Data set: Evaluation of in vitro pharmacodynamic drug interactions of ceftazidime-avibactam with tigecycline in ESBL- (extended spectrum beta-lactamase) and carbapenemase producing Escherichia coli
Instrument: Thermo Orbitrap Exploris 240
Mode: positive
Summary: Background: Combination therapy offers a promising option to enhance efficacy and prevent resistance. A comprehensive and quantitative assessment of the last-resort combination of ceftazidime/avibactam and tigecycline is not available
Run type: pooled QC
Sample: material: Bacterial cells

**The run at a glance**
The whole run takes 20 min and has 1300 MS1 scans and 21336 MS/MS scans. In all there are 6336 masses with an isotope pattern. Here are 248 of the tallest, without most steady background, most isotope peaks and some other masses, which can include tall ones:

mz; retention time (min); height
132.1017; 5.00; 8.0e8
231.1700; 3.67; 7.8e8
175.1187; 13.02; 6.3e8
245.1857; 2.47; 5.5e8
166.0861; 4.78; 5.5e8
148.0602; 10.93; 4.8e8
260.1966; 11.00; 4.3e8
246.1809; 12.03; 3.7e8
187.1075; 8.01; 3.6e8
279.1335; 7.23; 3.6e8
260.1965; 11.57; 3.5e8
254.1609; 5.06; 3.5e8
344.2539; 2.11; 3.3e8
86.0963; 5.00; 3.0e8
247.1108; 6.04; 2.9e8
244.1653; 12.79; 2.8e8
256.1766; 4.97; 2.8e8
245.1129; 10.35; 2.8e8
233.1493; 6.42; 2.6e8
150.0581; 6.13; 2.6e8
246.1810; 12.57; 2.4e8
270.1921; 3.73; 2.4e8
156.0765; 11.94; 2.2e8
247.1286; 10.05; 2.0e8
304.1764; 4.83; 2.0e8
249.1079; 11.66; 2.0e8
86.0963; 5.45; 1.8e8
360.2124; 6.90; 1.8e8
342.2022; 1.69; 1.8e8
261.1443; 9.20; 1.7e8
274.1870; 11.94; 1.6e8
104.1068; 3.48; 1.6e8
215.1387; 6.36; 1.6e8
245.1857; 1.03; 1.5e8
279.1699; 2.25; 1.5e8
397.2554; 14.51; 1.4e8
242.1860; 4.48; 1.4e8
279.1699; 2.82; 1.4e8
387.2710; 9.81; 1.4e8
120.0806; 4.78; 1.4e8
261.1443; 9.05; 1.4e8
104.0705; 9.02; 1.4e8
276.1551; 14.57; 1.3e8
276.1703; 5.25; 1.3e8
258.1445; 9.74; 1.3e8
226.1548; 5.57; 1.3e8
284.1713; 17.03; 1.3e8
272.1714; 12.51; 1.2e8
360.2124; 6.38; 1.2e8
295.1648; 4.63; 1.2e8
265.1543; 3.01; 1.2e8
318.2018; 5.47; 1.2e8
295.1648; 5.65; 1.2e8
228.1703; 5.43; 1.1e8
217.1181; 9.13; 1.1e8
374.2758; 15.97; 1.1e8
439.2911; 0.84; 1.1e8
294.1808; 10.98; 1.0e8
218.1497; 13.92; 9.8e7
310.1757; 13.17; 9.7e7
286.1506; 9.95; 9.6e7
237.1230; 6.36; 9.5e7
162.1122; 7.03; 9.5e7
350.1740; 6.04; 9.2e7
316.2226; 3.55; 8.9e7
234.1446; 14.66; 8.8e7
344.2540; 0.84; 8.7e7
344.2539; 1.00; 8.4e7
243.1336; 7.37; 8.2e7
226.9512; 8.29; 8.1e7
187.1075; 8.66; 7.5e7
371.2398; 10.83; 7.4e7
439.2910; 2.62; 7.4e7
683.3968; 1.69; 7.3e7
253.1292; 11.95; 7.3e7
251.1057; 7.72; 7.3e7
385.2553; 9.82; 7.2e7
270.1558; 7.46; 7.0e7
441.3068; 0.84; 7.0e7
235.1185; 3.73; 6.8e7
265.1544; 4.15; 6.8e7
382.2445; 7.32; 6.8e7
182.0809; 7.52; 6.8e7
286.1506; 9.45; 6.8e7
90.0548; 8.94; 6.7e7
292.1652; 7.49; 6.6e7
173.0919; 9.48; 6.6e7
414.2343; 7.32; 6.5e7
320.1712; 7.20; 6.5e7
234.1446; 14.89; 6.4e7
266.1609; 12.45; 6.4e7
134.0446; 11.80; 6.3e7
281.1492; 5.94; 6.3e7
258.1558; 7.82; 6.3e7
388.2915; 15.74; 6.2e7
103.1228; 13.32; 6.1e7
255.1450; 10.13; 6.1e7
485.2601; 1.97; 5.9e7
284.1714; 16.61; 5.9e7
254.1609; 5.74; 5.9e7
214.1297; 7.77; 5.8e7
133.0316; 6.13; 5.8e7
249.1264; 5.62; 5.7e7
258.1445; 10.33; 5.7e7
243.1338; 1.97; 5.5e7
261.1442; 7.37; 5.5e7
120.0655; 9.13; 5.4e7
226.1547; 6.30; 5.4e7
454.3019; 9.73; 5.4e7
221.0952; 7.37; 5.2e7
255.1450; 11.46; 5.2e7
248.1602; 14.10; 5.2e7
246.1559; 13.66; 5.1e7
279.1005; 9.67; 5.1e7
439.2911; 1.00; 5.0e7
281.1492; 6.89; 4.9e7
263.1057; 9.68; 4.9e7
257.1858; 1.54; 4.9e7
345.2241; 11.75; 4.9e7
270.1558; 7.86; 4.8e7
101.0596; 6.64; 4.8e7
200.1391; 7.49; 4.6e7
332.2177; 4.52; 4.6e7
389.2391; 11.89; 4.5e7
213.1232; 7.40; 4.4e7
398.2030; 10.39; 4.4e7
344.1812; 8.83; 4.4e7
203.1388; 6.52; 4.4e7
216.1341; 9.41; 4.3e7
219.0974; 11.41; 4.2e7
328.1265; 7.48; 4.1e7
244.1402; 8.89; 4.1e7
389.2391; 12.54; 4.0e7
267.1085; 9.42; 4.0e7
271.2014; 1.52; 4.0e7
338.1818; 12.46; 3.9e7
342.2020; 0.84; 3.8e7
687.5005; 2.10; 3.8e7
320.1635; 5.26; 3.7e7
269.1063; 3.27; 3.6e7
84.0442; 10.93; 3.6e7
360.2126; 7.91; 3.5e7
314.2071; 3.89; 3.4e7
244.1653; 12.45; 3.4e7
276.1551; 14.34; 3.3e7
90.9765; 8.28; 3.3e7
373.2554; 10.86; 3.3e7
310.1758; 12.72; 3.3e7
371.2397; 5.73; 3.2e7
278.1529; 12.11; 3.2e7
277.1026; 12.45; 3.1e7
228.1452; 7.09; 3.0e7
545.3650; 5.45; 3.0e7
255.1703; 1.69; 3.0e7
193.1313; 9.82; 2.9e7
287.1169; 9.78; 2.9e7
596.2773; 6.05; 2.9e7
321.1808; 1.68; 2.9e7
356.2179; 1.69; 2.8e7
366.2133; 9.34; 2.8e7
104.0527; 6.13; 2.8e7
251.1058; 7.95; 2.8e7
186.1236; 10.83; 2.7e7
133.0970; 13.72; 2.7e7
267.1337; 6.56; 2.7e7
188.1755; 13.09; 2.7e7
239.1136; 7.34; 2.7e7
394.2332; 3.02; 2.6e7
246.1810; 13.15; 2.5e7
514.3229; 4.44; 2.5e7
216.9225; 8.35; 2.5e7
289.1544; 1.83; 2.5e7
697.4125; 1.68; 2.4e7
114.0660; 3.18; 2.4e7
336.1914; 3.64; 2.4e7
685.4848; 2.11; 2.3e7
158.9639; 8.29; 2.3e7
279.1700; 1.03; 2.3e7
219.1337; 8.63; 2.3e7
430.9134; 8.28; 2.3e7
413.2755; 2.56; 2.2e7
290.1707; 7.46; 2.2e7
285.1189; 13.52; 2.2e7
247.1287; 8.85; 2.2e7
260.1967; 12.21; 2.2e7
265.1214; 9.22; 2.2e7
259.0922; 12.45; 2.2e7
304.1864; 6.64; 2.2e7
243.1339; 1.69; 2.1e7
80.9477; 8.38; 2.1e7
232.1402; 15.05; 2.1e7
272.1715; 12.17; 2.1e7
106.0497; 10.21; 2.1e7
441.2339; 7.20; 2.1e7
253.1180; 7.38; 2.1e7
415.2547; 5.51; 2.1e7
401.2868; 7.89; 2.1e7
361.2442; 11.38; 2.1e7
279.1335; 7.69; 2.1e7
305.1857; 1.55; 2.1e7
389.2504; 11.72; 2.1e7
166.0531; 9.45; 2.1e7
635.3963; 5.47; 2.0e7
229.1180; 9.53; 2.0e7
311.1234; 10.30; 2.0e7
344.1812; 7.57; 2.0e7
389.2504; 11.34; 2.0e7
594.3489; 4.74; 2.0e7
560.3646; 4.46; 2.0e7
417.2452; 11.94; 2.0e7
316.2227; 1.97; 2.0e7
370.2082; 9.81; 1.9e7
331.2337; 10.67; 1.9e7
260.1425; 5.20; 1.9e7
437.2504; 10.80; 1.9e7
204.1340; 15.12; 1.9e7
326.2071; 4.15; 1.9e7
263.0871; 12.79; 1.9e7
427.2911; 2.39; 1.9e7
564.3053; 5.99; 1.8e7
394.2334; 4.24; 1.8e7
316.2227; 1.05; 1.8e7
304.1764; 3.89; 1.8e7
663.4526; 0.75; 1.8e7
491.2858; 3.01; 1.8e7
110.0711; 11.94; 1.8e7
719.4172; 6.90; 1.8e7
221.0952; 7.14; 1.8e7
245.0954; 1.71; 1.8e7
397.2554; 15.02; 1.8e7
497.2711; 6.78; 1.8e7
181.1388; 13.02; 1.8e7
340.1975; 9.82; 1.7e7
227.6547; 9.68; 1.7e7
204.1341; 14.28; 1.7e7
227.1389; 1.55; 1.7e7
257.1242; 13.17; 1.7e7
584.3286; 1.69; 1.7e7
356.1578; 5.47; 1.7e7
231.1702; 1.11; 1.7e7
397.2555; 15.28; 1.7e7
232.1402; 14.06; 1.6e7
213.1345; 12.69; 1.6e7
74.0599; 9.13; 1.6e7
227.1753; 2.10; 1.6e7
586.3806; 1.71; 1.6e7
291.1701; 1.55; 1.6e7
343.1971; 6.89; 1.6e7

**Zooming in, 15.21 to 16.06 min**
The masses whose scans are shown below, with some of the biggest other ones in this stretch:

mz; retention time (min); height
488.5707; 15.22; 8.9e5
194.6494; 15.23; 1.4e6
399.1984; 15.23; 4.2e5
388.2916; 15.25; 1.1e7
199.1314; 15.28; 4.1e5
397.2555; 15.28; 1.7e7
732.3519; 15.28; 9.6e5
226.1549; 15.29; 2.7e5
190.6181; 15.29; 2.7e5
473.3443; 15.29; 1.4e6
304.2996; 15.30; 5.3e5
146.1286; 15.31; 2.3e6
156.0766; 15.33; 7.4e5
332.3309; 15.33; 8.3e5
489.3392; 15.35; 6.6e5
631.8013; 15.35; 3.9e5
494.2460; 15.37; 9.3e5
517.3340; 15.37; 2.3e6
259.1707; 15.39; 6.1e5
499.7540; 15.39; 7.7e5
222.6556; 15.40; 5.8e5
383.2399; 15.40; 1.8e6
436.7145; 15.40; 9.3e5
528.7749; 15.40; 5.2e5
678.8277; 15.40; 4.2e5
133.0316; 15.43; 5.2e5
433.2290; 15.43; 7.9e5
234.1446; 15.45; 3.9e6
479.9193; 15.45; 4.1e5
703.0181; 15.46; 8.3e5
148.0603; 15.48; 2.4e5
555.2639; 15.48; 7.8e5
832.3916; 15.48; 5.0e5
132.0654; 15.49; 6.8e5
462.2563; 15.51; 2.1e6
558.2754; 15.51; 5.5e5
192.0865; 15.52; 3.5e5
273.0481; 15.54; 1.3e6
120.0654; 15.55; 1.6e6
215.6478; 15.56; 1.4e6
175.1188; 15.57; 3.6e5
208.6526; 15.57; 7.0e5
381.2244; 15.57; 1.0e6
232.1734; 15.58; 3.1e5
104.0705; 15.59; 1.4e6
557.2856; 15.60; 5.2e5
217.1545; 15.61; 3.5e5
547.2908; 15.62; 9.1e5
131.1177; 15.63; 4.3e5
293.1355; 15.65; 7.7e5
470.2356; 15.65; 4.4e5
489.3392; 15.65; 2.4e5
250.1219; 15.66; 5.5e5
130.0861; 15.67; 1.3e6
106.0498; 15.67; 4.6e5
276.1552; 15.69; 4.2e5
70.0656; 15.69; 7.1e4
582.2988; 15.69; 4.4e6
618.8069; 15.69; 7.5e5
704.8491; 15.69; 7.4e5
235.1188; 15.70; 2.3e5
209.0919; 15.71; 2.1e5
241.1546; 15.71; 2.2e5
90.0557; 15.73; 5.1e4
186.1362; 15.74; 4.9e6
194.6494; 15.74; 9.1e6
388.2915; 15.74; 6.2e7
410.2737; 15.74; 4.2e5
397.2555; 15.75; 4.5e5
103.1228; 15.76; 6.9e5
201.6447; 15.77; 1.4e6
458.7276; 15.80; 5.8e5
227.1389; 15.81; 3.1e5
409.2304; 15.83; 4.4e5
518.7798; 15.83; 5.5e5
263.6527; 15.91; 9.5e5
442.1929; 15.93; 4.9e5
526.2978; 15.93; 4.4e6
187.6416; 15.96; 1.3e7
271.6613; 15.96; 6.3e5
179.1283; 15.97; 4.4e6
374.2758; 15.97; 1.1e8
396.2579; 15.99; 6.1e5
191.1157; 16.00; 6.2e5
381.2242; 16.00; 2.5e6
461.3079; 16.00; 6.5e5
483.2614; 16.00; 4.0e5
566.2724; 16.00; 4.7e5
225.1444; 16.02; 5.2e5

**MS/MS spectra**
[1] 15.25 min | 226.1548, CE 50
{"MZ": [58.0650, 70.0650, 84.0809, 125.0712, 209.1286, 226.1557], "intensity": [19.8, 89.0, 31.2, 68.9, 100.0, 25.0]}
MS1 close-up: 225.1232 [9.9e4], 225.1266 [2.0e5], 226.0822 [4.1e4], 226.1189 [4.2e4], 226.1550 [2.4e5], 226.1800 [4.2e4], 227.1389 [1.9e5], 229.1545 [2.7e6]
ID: C11H20N3O2+; most likely C11H19N3O2 as [M+H]+. No structure assigned. Confidence 0.81. Class: Carboxylic acids and derivatives.
Peak assignments:
226.1557 = C11H20N3O2+ precursor
209.1286 = C11H17N2O2+
125.0712 = C6H9N2O+
84.0809 = C5H10N+
70.0650 = C4H8N+
58.0650 = C3H8N+

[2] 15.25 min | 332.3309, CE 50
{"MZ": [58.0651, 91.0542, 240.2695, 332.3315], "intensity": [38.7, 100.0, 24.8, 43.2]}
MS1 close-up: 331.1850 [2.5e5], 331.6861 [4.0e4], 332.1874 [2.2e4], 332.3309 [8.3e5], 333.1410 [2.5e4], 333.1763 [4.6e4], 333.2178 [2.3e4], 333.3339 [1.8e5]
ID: Benzyl-dimethyl-tetradecylammonium, CCCCCCCCCCCCCC[N+](C)(C)Cc1ccccc1 or a close isomer (C23H42N, [M]+). Confidence 0.96. Class: Benzene and substituted derivatives.
Peak assignments:
332.3315 = C23H42N+ precursor
91.0542 = C7H7+
58.0651 = C3H8N+

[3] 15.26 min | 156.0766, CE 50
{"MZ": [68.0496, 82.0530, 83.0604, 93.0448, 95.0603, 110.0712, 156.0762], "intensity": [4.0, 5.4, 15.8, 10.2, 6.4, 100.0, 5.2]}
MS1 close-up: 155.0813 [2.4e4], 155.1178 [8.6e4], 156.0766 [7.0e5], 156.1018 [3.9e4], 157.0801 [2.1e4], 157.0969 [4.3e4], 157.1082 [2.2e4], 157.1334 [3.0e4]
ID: [M+H]+, C6H9N3O2, NC(Cc1cnc[nH]1)C(=O)O, histidine [level 2] No standard was run, so an isomer is possible. Belongs to Carboxylic acids and derivatives.
Peak assignments:
156.0762 = C6H10N3O2+ precursor
110.0712 = C5H8N3+ histidine immonium
95.0603 = C5H7N2+
93.0448 = C5H5N2+
83.0604 = C4H7N2+ (piece *Cc1cnc[nH]1)
68.0496 = C4H6N+

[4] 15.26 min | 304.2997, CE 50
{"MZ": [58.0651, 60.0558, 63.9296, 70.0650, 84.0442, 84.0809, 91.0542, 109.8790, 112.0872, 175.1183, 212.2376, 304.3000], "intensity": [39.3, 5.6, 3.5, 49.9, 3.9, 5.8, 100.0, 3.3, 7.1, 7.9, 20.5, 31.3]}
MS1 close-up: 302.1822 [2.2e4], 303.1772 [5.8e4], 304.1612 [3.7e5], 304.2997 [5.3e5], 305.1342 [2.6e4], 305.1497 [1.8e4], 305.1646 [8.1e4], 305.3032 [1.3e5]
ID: Ion formula C21H38N+; adduct and structure open. Confidence 1.00. Class: Benzene and substituted derivatives.
Peak assignments:
304.3000 = C21H38N+ precursor
212.2376 = C14H30N+
91.0542 = C7H7+
84.0809 = C5H10N+
70.0650 = C4H8N+
58.0651 = C3H8N+

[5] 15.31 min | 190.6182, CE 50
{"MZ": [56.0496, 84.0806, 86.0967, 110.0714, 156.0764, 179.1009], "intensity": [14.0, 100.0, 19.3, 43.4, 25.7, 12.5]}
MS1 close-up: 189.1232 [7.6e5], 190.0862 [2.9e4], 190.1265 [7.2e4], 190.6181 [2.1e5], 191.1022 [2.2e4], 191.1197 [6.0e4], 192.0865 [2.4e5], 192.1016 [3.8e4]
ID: Not annotated.

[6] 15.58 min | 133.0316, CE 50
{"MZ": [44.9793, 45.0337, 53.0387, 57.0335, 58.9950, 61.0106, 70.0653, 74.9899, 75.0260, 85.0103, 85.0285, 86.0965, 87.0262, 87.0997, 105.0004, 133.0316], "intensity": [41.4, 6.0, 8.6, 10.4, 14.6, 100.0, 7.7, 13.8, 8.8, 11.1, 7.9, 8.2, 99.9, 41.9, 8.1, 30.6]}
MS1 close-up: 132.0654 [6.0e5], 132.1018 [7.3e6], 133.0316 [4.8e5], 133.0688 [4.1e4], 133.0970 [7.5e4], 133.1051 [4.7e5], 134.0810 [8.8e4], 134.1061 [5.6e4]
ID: C5H9O2S+; most likely C5H8O2S as [M+H]+. No structure assigned. Confidence 0.73. The spectrum may be mixed.
Peak assignments:
133.0316 = C5H9O2S+ precursor
105.0004 = C3H5O2S+
87.0262 = C4H7S+
85.0285 = C4H5O2+
85.0103 = C4H5S+
75.0260 = C3H7S+
74.9899 = C2H3OS+
61.0106 = C2H5S+
58.9950 = C2H3S+
57.0335 = C3H5O+
53.0387 = C4H5+
45.0337 = C2H5O+
44.9793 = CHS+
Possible structures for C5H8O2S [M+H]+ (probability):
19% 3-methylsulfanyloxolan-2-one, CSC1CCOC1=O
81% something else

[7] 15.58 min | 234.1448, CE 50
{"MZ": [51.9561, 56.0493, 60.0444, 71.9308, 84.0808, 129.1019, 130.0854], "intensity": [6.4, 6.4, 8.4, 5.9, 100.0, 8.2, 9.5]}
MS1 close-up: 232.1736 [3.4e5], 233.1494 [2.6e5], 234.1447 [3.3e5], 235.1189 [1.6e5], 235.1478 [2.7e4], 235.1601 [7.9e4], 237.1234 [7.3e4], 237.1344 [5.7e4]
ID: Likely Seryl-lysine, NCCCCC(NC(=O)C(N)CO)C(=O)O or a close isomer (C9H19N3O4, [M+H]+). Confidence 0.76. Class: Carboxylic acids and derivatives.
Peak assignments:
130.0854 = C6H12NO2+
129.1019 = C6H13N2O+
84.0808 = C5H10N+
60.0444 = C2H6NO+
56.0493 = C3H6N+

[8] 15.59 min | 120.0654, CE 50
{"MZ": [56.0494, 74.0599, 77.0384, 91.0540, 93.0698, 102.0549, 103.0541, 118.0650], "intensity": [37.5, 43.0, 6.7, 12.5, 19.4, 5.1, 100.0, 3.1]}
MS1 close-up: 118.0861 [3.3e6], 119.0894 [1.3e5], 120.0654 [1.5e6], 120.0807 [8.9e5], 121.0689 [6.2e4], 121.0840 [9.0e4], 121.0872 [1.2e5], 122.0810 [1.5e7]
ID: Ion formula C4H10NO3+; adduct and structure open.

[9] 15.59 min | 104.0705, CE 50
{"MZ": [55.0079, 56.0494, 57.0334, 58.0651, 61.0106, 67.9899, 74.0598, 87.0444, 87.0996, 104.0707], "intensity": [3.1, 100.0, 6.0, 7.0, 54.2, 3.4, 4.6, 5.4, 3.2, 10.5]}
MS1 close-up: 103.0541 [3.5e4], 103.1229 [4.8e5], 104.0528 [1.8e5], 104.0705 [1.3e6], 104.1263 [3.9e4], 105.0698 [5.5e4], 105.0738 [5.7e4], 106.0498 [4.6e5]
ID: C4H10NO2+; most likely C4H9NO2 as [M+H]+. No structure assigned. Confidence 0.86.
Peak assignments:
104.0707 = C4H10NO2+ precursor
87.0444 = C4H7O2+
74.0598 = C3H8NO+
58.0651 = C3H8N+
57.0334 = C3H5O+
56.0494 = C3H6N+
Possible structures for C4H9NO2 [M+H]+ (probability):
11% (3-aminooxetan-3-yl)methanol, NC1(CO)COC1
89% something else

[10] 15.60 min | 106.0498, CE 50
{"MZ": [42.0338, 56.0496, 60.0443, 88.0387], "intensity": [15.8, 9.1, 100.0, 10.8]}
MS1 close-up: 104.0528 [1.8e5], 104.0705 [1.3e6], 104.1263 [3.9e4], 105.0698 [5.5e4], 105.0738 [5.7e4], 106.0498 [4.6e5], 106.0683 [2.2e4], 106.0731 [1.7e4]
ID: [M+H]+ of C3H7NO3, probably SERINE, NC(CO)C(=O)O. Confidence 0.72.
Peak assignments:
88.0387 = C3H6NO2+
60.0443 = C2H6NO+
42.0338 = C2H4N+
Possible structures for C3H7NO3 [M+H]+ (probability):
72% SERINE, NC(CO)C(=O)O
28% something else

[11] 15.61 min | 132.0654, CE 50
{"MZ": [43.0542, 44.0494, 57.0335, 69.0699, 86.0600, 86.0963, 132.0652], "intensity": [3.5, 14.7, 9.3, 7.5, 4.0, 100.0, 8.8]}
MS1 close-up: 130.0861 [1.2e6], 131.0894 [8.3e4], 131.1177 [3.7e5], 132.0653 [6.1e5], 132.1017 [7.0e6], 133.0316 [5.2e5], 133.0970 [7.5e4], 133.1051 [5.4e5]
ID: Ion formula C5H10NO3+; adduct and structure open. Some main peaks are unassigned, so the spectrum may be mixed. The spectrum may be mixed.

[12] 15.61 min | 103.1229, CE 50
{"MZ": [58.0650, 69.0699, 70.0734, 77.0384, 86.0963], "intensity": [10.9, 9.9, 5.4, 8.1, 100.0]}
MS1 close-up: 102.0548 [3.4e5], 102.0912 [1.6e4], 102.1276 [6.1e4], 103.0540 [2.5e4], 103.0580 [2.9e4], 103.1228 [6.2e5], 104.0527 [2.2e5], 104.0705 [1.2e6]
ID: [M+H]+ of C5H14N2, probably Cadaverine, NCCCCCN. Confidence 0.75. Class: Organonitrogen compounds.
Peak assignments:
86.0963 = C5H12N+
58.0650 = C3H8N+
Possible structures for C5H14N2 [M+H]+ (probability):
75% Cadaverine, NCCCCCN
25% something else

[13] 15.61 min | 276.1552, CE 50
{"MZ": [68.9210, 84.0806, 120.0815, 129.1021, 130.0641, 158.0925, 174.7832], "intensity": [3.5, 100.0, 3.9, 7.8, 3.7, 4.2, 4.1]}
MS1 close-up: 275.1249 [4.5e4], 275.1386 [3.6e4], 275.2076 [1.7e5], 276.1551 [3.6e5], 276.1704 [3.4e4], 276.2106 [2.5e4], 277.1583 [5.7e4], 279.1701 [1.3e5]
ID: C11H22N3O5+; most likely C11H21N3O5 as [M+H]+. No structure assigned. Confidence 0.76. Class: Carboxylic acids and derivatives.
Peak assignments:
158.0925 = C6H12N3O2+
129.1021 = C6H13N2O+
84.0806 = C5H10N+
Possible structures for C11H21N3O5 [M+H]+ (probability):
15% lysylglutamic acid, NCCCCC(N)C(=O)NC(CCC(=O)O)C(=O)O
4% gamma-Glutamyllysine, NCCCCC(NC(=O)CCC(N)C(=O)O)C(=O)O
81% something else

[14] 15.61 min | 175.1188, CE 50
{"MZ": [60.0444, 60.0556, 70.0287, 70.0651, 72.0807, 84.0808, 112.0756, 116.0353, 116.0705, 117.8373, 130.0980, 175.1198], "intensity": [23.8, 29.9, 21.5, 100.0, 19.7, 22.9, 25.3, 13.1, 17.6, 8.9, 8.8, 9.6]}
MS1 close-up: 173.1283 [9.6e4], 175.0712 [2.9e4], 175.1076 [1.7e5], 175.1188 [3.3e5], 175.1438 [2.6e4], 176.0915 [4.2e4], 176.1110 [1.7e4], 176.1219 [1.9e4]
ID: [M+H]+ of C6H14N4O2, probably Arginine, NC(N)=NCCCC(N)C(=O)O. Confidence 0.72. Class: Carboxylic acids and derivatives.
Peak assignments:
175.1198 = C6H15N4O2+ precursor
130.0980 = C5H12N3O+
116.0705 = C5H10NO2+ (piece *CCCC(N)C(=O)O)
84.0808 = C5H10N+
72.0807 = C4H10N+
70.0651 = C4H8N+
70.0287 = C3H4NO+
60.0444 = C2H6NO+
Possible structures for C6H14N4O2 [M+H]+ (probability):
72% Arginine, NC(N)=NCCCC(N)C(=O)O
28% something else

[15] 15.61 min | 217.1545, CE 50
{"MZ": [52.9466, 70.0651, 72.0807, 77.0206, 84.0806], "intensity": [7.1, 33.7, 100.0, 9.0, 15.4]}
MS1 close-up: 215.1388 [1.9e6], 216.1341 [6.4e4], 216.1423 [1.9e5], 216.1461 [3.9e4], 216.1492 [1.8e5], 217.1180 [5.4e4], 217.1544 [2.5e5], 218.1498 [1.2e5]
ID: Tentatively Valylvaline, CC(C)C(N)C(=O)NC(C(=O)O)C(C)C or a related isomer (C10H20N2O3, [M+H]+). Confidence 0.52. Class: Carboxylic acids and derivatives.
Peak assignments:
84.0806 = C5H10N+
72.0807 = C4H10N+
70.0651 = C4H8N+

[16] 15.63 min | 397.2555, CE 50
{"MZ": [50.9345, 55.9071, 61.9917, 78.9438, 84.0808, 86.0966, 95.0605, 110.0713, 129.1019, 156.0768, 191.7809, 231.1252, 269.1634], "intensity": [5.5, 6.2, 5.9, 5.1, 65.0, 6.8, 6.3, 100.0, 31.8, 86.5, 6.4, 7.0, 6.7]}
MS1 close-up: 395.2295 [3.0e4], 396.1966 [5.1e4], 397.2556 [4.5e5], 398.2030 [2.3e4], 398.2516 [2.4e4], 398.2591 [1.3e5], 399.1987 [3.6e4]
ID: Tentatively CC(C)CC(NC(=O)C(Cc1cnc[nH]1)NC(=O)C(N)CCCCN)C(=O)O or a related isomer (C18H32N6O4, [M+H]+). Confidence 0.52. Class: Polypeptides.
Peak assignments:
156.0768 = C6H10N3O2+
129.1019 = C6H13N2O+
110.0713 = C5H8N3+
95.0605 = C5H7N2+
86.0966 = C5H12N+
84.0808 = C5H10N+

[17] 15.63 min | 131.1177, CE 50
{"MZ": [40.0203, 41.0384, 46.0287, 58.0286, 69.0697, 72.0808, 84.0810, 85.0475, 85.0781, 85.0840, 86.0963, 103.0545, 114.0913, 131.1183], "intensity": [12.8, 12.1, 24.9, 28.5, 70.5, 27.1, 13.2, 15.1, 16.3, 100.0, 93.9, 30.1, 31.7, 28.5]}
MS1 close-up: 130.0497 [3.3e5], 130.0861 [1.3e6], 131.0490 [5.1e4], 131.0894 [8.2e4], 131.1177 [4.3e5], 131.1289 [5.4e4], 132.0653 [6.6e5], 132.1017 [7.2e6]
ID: C6H15N2O+; most likely C6H14N2O as [M+H]+. No structure assigned. Confidence 0.96. Class: Carboxylic acids and derivatives.
Peak assignments:
131.1183 = C6H15N2O+ precursor
114.0913 = C6H12NO+
86.0963 = C5H12N+
84.0810 = C5H10N+
72.0808 = C4H10N+
69.0697 = C5H9+
58.0286 = C2H4NO+
46.0287 = CH4NO+
41.0384 = C3H5+
Possible structures for C6H14N2O [M+H]+ (probability):
45% N-(5-aminopentyl)formamide, NCCCCCNC=O
55% something else

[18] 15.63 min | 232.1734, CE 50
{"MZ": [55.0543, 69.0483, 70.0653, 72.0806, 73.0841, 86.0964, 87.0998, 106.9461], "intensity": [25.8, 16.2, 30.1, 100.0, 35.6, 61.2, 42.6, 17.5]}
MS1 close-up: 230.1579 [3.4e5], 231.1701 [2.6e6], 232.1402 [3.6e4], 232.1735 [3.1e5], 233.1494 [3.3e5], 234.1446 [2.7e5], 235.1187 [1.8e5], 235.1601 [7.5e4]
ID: Tentatively ValylIsoleucine, CCC(C)C(NC(=O)C(N)C(C)C)C(=O)O or a related isomer (C11H22N2O3, [M+H]+). Confidence 0.51. Class: Carboxylic acids and derivatives. What was isolated is the M+1 isotope of that ion.

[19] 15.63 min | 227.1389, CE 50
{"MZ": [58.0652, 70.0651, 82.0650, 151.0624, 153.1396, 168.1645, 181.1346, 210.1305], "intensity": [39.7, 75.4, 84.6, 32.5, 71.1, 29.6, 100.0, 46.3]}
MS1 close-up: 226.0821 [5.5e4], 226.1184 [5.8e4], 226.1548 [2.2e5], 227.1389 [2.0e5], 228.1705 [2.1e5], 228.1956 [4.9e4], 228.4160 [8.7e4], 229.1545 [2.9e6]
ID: Ion formula C11H19N2O3+; adduct and structure open. A better scan would help confirm this.

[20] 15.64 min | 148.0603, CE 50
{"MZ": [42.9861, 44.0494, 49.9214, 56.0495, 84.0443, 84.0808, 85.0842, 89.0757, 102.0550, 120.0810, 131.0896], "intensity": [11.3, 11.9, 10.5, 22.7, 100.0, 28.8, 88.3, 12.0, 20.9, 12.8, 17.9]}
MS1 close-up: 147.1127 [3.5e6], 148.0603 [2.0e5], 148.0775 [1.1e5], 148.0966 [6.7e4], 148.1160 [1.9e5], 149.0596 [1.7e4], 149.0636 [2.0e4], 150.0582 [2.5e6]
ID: Ion formula C5H10NO4+; adduct and structure open. Possibly formed in the source. The spectrum may be mixed.

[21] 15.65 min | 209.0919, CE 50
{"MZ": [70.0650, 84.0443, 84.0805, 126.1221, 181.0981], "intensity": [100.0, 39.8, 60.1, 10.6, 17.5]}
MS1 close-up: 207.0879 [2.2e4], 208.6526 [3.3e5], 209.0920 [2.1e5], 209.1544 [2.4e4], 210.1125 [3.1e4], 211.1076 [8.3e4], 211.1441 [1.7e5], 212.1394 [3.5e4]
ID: Ion formula C10H13N2O3+; adduct and structure open. Confidence 0.96. The spectrum may be mixed.
Peak assignments:
84.0805 = C5H10N+
84.0443 = C4H6NO+
70.0650 = C4H8N+
Possible structures for C10H14N2O4 [M+H-H2O]+ (probability):
29% PyroGlu-Pro, O=C1CCC(C(=O)N2CCCC2C(=O)O)N1
71% something else

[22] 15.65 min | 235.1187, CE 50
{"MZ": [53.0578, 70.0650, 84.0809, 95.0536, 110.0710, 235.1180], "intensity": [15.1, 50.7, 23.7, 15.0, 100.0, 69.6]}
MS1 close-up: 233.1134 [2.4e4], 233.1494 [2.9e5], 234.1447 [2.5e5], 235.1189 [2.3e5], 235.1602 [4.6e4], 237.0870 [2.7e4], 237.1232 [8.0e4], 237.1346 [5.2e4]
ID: [M+H]+ of C11H14N4O2, probably Cyclo(his-pro), O=C1C(Cc2cnc[nH]2)N=C(O)C2CCCN12. Confidence 0.76. Class: Carboxylic acids and derivatives.
Peak assignments:
235.1180 = C11H15N4O2+ precursor
110.0710 = C5H8N3+ histidine immonium
84.0809 = C5H10N+
70.0650 = C4H8N+ pyrrolinium (proline/pyrrolidine immonium)
Possible structures for C11H14N4O2 [M+H]+ (probability):
76% Cyclo(his-pro), O=C1C(Cc2cnc[nH]2)N=C(O)C2CCCN12
24% something else

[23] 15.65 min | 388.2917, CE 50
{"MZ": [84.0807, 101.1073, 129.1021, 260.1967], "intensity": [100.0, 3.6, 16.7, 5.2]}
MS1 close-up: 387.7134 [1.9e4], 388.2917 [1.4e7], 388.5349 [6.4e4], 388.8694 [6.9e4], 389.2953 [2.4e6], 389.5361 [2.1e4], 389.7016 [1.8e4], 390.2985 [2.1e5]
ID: C18H38N5O4+; most likely C18H37N5O4 as [M+H]+. No structure assigned. Confidence 0.98.
Peak assignments:
260.1967 = C12H26N3O3+
129.1021 = C6H13N2O+
84.0807 = C5H10N+
Possible structures for C18H37N5O4 [M+H]+ (probability):
13% lysylleucyllysine, CC(C)CC(NC(=O)C(N)CCCCN)C(=O)NC(CCCCN)C(=O)O
4% leucyllysyllysine, CC(C)CC(N)C(=O)NC(CCCCN)C(=O)NC(CCCCN)C(=O)O
4% lysylisoleucyllysine, CCC(C)C(NC(=O)C(N)CCCCN)C(=O)NC(CCCCN)C(=O)O
79% something else

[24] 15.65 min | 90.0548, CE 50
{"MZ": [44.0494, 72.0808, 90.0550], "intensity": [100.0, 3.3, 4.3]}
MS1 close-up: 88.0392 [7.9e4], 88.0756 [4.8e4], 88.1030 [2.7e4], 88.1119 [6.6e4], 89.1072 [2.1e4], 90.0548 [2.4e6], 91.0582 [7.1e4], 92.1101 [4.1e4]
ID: Tentatively Alanine, CC(N)C(=O)O (C3H7NO2, [M+H]+). Confidence 0.51. Class: Carboxylic acids and derivatives.
Peak assignments:
90.0550 = C3H8NO2+ precursor
44.0494 = C2H6N+
Possible structures for C3H7NO2 [M+H]+ (probability):
51% Alanine, CC(N)C(=O)O
13% Sarcosine, CNCC(=O)O
36% something else

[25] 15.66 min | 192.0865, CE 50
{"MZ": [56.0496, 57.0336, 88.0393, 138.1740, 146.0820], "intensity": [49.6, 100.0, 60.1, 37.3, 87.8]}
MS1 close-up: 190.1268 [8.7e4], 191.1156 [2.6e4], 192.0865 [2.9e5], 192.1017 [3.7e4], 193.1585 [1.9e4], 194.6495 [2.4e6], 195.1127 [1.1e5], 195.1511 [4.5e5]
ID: C7H14NO5+; most likely C7H13NO5 as [M+H]+. No structure assigned. Confidence 0.78.
Peak assignments:
146.0820 = C6H12NO3+
88.0393 = C3H6NO2+
57.0336 = C3H5O+
56.0496 = C3H6N+
Possible structures for C7H13NO5 [M+H]+ (probability):
13% 3-methoxy-2-(methoxycarbonylamino)butanoic acid, COC(=O)NC(C(=O)O)C(C)OC
7% O=C(O)C1C(O)C(O)CN1CCO (in silico)
80% something else

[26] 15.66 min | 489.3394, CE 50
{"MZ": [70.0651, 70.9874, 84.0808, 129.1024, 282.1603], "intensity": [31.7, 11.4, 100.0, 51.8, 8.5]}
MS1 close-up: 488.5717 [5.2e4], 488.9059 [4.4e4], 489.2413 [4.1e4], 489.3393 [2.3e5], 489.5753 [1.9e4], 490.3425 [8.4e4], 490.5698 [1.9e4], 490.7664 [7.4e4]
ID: C22H45N6O6+; most likely C22H44N6O6 as [M+H]+. No structure assigned. Confidence 0.88. Class: Polypeptides.
Peak assignments:
129.1024 = C6H13N2O+
84.0808 = C5H10N+
70.0651 = C4H8N+

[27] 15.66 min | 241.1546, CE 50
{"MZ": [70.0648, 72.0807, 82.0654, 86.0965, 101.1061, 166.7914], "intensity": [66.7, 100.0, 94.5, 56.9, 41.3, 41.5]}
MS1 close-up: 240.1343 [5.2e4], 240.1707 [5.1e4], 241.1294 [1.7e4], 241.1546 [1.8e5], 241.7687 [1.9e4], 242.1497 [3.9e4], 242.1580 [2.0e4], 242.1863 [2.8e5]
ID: C12H21N2O3+; most likely C12H20N2O3 as [M+H]+. No structure assigned. Confidence 0.86.
Peak assignments:
86.0965 = C5H12N+
82.0654 = C5H8N+
72.0807 = C4H10N+
70.0648 = C4H8N+

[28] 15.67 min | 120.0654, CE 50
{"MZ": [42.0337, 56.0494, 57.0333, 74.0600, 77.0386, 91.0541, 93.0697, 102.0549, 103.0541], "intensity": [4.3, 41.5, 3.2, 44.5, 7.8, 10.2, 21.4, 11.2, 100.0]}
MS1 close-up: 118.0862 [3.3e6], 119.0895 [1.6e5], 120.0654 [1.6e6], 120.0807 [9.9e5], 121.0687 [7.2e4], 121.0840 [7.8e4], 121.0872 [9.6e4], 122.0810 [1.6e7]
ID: Ion formula C4H10NO3+; adduct and structure open.

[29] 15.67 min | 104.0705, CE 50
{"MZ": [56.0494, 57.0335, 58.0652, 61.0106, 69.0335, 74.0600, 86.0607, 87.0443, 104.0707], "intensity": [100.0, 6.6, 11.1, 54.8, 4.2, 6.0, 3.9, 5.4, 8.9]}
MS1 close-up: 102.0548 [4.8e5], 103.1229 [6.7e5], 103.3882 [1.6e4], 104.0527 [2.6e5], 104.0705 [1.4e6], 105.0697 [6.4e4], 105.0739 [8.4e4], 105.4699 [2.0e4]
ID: C4H10NO2+; most likely C4H9NO2 as [M+H]+. No structure assigned. Confidence 0.86.
Peak assignments:
104.0707 = C4H10NO2+ precursor
87.0443 = C4H7O2+
74.0600 = C3H8NO+
69.0335 = C4H5O+
58.0652 = C3H8N+
57.0335 = C3H5O+
56.0494 = C3H6N+
Possible structures for C4H9NO2 [M+H]+ (probability):
11% (3-aminooxetan-3-yl)methanol, NC1(CO)COC1
89% something else

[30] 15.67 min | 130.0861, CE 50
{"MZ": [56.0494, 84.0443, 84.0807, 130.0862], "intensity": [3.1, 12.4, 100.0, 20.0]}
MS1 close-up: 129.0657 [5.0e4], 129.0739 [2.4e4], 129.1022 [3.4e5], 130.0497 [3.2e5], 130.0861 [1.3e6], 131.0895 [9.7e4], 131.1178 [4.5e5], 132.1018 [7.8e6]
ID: Tentatively Pipecolic acid, O=C(O)C1CCCCN1 (C6H11NO2, [M+H]+). Confidence 0.70.
Peak assignments:
130.0862 = C6H12NO2+ precursor
84.0807 = C5H10N+
84.0443 = C4H6NO+
Possible structures for C6H11NO2 [M+H]+ (probability):
70% Pipecolic acid, O=C(O)C1CCCCN1
30% something else

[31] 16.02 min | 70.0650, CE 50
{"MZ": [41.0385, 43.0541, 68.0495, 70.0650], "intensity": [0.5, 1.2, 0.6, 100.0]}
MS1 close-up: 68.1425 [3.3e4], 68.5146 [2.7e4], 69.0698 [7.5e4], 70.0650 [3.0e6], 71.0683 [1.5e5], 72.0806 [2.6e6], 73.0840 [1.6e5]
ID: Ion formula C4H8N+; adduct and structure open. Confidence 0.99.
Peak assignments:
70.0650 = C4H8N+ precursor
43.0541 = C3H7+
41.0385 = C3H5+

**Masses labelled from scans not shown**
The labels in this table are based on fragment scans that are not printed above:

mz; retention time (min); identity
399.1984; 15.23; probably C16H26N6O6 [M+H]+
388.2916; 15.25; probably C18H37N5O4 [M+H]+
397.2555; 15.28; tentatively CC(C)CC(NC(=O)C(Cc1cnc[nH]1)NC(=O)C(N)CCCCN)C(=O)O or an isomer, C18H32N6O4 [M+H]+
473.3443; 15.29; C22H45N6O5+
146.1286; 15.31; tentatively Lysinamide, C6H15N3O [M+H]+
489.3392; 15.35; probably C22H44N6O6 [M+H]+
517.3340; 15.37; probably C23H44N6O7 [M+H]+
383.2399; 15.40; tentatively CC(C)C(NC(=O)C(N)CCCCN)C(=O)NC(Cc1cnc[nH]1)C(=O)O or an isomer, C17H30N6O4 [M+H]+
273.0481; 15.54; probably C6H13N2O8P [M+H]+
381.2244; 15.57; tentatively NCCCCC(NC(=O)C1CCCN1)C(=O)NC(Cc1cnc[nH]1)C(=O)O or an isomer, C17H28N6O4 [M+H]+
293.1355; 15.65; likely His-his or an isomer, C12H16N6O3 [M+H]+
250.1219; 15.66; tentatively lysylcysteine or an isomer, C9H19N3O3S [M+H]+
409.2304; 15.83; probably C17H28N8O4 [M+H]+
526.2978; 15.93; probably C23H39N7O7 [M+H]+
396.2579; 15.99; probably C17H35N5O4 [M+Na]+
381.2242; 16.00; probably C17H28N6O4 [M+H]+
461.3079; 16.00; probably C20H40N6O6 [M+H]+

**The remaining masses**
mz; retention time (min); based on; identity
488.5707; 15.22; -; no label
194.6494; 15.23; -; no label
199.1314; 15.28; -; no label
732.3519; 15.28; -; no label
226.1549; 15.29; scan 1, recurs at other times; probably C11H19N3O2 [M+H]+ (perhaps background, or a peak's tail)
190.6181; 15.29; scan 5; no label
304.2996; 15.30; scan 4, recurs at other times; C21H38N+ (perhaps background, or a peak's tail)
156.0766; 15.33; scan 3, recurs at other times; putatively histidine, C6H9N3O2 [M+H]+ (perhaps background, or a peak's tail)
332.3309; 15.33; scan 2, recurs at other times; Benzyl-dimethyl-tetradecylammonium or an isomer, C23H42N [M]+, usually a lab contaminant (perhaps background, or a peak's tail)
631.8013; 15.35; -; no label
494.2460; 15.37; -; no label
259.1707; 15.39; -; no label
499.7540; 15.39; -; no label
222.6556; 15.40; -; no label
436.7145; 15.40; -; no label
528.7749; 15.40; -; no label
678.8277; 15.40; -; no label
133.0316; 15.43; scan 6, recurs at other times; probably C5H8O2S [M+H]+ (the spectrum may be mixed) (perhaps background, or a peak's tail)
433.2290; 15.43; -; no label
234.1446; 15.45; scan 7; likely Seryl-lysine or an isomer, C9H19N3O4 [M+H]+
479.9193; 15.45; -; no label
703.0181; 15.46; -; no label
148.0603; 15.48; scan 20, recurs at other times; probably C5H10NO4+ (the spectrum may be mixed) (perhaps background, or a peak's tail)
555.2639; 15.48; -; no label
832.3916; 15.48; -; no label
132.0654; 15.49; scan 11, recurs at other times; probably C5H10NO3+ (the spectrum may be mixed) (perhaps background, or a peak's tail)
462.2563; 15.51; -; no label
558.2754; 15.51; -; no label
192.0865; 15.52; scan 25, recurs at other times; probably C7H13NO5 [M+H]+ (perhaps background, or a peak's tail)
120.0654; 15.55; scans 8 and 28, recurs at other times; probably C4H10NO3+ (perhaps background, or a peak's tail)
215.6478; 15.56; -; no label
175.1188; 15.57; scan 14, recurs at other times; likely Arginine, C6H14N4O2 [M+H]+ (perhaps background, or a peak's tail)
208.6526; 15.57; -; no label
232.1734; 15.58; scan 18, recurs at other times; perhaps an isotope peak of C11H23N2O3+ (perhaps background, or a peak's tail)
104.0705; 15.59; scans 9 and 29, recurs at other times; probably C4H9NO2 [M+H]+ (perhaps background, or a peak's tail)
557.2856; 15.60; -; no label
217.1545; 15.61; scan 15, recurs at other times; tentatively Valylvaline or an isomer, C10H20N2O3 [M+H]+ (perhaps background, or a peak's tail)
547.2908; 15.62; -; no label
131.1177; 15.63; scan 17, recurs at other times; probably C6H14N2O [M+H]+ (perhaps background, or a peak's tail)
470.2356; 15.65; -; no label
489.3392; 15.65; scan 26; probably C22H44N6O6 [M+H]+
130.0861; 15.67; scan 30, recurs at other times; tentatively Pipecolic acid, C6H11NO2 [M+H]+ (perhaps background, or a peak's tail)
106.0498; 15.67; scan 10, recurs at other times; likely SERINE, C3H7NO3 [M+H]+ (perhaps background, or a peak's tail)
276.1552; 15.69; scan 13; probably C11H21N3O5 [M+H]+
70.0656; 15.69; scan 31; C4H8N+
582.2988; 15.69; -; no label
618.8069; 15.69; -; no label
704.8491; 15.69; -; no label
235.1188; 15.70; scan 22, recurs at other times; likely Cyclo(his-pro), C11H14N4O2 [M+H]+ (perhaps background, or a peak's tail)
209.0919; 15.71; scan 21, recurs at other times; C10H13N2O3+ (the spectrum may be mixed) (perhaps background, or a peak's tail)
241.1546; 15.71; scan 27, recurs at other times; probably C12H20N2O3 [M+H]+ (perhaps background, or a peak's tail)
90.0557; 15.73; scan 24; tentatively Alanine, C3H7NO2 [M+H]+
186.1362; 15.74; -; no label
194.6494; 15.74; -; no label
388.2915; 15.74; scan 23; probably C18H37N5O4 [M+H]+
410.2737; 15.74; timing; probably [M+Na]+ of the molecule that gives 388.2915 (C18H37N5O4)
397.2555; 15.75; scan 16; tentatively CC(C)CC(NC(=O)C(Cc1cnc[nH]1)NC(=O)C(N)CCCCN)C(=O)O or an isomer, C18H32N6O4 [M+H]+
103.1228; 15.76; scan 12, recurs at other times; likely Cadaverine, C5H14N2 [M+H]+ (perhaps background, or a peak's tail)
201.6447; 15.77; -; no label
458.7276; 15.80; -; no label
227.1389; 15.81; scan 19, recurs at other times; probably C11H19N2O3+ (perhaps background, or a peak's tail)
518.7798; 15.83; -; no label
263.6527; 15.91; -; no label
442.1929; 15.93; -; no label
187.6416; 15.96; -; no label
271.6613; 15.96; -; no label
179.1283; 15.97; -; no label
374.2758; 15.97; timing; probably [M+H]+ of the molecule that gives 396.2579 (C17H35N5O4)
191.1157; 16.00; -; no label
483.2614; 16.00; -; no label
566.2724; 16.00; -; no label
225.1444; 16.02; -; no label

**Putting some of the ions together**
- At 15.74 min, 2 masses probably come from one molecule, C18H37N5O4: 388.2915 [M+H]+ and 410.2737 [M+Na]+.
- At 15.99 min, 2 masses probably come from one molecule, C17H35N5O4: 396.2579 [M+Na]+ and 374.2758 [M+H]+.